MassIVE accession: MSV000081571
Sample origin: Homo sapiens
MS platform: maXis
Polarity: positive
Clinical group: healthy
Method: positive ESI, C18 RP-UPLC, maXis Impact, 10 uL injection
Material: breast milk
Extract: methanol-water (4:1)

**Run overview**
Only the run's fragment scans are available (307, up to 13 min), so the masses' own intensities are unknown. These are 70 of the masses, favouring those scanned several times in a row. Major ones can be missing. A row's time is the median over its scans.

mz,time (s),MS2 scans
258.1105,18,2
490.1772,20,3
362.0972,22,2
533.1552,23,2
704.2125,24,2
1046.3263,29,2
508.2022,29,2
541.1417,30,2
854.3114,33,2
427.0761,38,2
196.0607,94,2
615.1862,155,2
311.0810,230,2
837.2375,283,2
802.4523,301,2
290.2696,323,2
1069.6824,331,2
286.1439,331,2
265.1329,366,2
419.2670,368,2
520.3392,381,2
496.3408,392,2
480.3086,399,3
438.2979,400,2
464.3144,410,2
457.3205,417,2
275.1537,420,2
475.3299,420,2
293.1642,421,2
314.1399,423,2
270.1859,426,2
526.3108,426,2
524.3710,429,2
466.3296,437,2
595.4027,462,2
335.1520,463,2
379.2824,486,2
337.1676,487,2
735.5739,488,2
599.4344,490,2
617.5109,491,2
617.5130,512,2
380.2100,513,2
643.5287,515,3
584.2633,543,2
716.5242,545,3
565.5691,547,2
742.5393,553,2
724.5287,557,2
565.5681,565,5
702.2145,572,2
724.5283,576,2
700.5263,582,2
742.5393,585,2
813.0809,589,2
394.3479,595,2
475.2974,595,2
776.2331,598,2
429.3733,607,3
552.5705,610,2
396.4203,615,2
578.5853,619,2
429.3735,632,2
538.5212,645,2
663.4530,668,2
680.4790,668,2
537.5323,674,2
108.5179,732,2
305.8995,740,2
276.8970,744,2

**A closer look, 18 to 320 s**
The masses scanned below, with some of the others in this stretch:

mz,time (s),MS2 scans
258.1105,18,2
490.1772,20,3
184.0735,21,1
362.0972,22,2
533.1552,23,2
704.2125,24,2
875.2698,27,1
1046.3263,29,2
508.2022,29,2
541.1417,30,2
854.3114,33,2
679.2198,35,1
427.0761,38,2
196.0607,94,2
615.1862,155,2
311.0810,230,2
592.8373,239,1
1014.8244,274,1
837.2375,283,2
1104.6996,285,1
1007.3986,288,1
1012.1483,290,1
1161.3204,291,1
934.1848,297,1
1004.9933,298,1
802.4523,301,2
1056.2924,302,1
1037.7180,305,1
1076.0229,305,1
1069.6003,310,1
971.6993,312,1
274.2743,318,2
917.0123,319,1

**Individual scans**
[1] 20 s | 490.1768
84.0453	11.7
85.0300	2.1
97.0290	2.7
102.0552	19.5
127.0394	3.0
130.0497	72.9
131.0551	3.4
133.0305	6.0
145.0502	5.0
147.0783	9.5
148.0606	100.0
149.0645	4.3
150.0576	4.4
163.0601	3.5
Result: Probably not a sample metabolite as such: magnesium adduct ion, MgC17H30N4O11+.

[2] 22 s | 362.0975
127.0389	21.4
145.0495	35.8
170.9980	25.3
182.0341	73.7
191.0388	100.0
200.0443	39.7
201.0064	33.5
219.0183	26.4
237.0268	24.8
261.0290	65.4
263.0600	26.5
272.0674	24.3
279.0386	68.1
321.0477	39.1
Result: Neutral losses: C6H10O5 to 200.0443, C6H12O6 to 182.0341.

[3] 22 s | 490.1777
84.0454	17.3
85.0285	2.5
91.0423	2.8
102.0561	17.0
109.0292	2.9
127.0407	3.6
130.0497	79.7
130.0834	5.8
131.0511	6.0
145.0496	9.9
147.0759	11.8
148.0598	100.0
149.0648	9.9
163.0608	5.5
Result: Probably not a sample metabolite as such: magnesium adduct ion, MgC17H30N4O11+.

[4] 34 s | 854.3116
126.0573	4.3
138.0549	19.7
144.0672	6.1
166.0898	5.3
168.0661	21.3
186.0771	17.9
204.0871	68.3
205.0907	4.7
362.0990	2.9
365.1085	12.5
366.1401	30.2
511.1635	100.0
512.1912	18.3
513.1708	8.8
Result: [M+H]+ of C32H55NO25; probably Glycan LNFP I, CC(=O)NC1C(OC2C(O)C(CO)OC(OC3C(CO)OC(O)C(O)C3O)C2O)OC(CO)C(O)C1OC1OC(CO)C(O)C(O)C1OC1OC(C)C(O)C(O)C1O or a near isomer. Likely class: Organooxygen compounds. This scan alone may not settle the call.
Chance of each structure for C32H55NO25 [M+H]+:
CC(=O)NC1C(OC2C(CO)OC(OC3C(CO)OC(O)C(O)C3O)C(O)C2O)OC(CO)C(OC2OC(CO)C(O)C(O)C2O)C1OC1OC(C)C(O)C(O)C1O, p=0.04
Glycan LNFP III, CC(=O)NC1C(OC2C(O)C(CO)OC(OC3C(CO)OC(O)C(O)C3O)C2O)OC(CO)C(OC2OC(CO)C(O)C(O)C2O)C1OC1OC(C)C(O)C(O)C1O, p=0.04
Glycan LNFP I, CC(=O)NC1C(OC2C(O)C(CO)OC(OC3C(CO)OC(O)C(O)C3O)C2O)OC(CO)C(O)C1OC1OC(CO)C(O)C(O)C1OC1OC(C)C(O)C(O)C1O, p=0.04
Lacto-N-fucopentaose-2, CC(=O)NC1C(OC2C(O)C(CO)OC(OC(C(O)CO)C(O)C(O)C=O)C2O)OC(CO)C(OC2OC(C)C(O)C(O)C2O)C1OC1OC(CO)C(O)C(O)C1O, p=0.04
CC(=O)NC1C(OC2C(O)C(CO)OC(OC3C(CO)OC(O)C(O)C3O)C2O)OC(CO)C(OC2OC(C)C(O)C(O)C2O)C1OC1OC(CO)C(O)C(O)C1O, p=0.03
not listed, p=0.81
Peak assignments:
138.0549: C7H8NO2+
168.0661: C8H10NO3+
186.0771: C8H12NO4+
204.0871: C8H14NO5+
365.1085: C14H21O11+
366.1401: C14H24NO10+
511.1635: C20H31O15+

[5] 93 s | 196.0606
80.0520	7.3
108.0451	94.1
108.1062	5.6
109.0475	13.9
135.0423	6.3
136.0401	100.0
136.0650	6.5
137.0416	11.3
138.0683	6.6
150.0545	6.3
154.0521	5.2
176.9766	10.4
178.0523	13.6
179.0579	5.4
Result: [M+H]+ of C9H9NO4; best candidate, uncertain: N-Acetyl Mesalazine, CC(=O)Nc1ccc(O)c(C(=O)O)c1. The call may need more than this one scan.
Chance of each structure for C9H9NO4 [M+H]+:
N-Acetyl Mesalazine, CC(=O)Nc1ccc(O)c(C(=O)O)c1, p=0.51
not listed, p=0.49
Peak assignments:
108.0451: C6H6NO+ (C3H4O3 lost)
136.0401: C7H6NO2+ (C2H4O2 lost)
150.0545: C8H8NO2+ (CH2O2 lost)

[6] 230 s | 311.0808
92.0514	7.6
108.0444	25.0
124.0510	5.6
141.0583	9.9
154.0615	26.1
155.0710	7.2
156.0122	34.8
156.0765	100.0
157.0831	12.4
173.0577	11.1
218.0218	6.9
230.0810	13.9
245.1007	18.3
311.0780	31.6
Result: [M+H]+ of C12H14N4O4S, probably Sulfadimethoxine, COc1cc(NS(=O)(=O)c2ccc(N)cc2)nc(OC)n1. Likely class: Benzene and substituted derivatives.
Chance of each structure for C12H14N4O4S [M+H]+:
Sulfadimethoxine, COc1cc(NS(=O)(=O)c2ccc(N)cc2)nc(OC)n1, p=0.75
sulphamoprine, COc1cc(OC)nc(NS(=O)(=O)c2ccc(N)cc2)n1, p=0.09
Sulfadoxine, COc1ncnc(NS(=O)(=O)c2ccc(N)cc2)c1OC, p=0.05
not listed, p=0.11
Peak assignments:
108.0444: C6H6NO+
124.0510: C5H6N3O+
154.0615: C6H8N3O2+
155.0710: C8H11O3+
156.0122: C6H6NO2S+
156.0765: C6H10N3O2+
173.0577: C9H7N3O+•
230.0810: C11H10N4O2+•
311.0780: C12H15N4O4S+ precursor

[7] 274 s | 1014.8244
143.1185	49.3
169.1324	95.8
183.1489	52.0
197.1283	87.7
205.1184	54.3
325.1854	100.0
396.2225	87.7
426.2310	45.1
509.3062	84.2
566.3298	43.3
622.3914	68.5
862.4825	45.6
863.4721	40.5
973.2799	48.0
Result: By mass alone: 143.1185 C7H15N2O+.

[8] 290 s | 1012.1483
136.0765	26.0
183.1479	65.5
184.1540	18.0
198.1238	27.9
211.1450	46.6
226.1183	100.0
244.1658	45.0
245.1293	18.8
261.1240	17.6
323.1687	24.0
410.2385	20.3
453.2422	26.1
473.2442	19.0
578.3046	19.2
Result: By mass alone: 136.0765 C8H10NO+. Possible markers: 136.0765 (tyrosine immonium).

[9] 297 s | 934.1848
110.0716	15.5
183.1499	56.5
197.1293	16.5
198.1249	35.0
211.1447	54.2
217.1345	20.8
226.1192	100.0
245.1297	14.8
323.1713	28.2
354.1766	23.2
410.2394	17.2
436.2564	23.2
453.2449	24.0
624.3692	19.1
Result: Unknown.

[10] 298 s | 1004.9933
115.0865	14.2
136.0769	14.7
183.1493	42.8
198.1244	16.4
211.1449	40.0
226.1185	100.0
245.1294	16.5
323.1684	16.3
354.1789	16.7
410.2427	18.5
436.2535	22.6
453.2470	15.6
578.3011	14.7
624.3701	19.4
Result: By mass alone: 136.0769 C8H10NO+, 115.0865 C5H11N2O+.

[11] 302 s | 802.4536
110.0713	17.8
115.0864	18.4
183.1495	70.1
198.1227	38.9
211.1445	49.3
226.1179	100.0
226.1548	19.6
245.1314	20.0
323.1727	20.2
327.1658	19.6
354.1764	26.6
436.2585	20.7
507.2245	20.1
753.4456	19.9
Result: By mass alone: 115.0864 C5H11N2O+, 110.0713 C5H8N3+. Possible markers: 110.0713 (histidine immonium).

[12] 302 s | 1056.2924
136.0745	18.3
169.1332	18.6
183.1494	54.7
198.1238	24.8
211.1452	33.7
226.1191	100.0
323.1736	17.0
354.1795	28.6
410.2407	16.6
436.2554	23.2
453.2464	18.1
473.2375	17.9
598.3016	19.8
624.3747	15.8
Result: Unknown.

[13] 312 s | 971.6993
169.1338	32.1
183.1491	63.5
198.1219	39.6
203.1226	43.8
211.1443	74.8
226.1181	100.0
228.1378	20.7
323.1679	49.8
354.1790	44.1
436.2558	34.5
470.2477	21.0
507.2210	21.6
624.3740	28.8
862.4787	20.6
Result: Unassigned.

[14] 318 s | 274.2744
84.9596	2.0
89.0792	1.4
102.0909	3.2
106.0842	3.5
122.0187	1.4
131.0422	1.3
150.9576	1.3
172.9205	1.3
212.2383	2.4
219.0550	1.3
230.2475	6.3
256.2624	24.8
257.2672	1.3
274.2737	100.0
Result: Ion formula probably C16H36NO2+.
Chance of each structure:
Lauryldiethanolamine, CCCCCCCCCCCCN(CCO)CCO as [M+H]+, p=0.08
Palmitic acid, CCCCCCCCCCCCCCCC(=O)O as [M+NH4]+, p=0.06
1-(4-hydroxybutylamino)dodecan-2-ol, CCCCCCCCCCC(O)CNCCCCO as [M+H]+, p=0.03
not listed, p=0.83
Peak assignments:
102.0909: C5H12NO+
212.2383: C14H30N+ (C2H6O2 lost)
230.2475: C14H32NO+ (C2H4O lost)
256.2624: C16H34NO+ (H2O lost)
274.2737: C16H36NO2+ precursor

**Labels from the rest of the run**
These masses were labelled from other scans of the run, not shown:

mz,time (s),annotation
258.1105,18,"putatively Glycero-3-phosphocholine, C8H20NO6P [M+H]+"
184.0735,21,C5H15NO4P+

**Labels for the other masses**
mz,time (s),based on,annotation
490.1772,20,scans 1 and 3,probably a magnesium adduct ion
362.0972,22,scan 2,not assigned
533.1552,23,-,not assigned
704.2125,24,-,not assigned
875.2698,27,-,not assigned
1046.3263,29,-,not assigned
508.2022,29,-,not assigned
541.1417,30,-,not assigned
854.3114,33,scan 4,"likely Glycan LNFP I or an isomer, C32H55NO25 [M+H]+"
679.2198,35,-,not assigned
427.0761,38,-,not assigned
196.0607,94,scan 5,"tentatively N-Acetyl Mesalazine, C9H9NO4 [M+H]+"
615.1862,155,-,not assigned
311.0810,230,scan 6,"likely Sulfadimethoxine, C12H14N4O4S [M+H]+, often an added standard"
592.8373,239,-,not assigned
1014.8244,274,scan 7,not assigned
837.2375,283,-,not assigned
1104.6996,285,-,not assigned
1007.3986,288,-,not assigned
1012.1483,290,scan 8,not assigned
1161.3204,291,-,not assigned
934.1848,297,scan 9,not assigned
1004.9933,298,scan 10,not assigned
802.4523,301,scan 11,not assigned
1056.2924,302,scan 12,not assigned
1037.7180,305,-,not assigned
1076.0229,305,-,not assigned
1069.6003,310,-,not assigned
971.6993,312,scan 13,not assigned
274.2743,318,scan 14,tentatively C16H36NO2+
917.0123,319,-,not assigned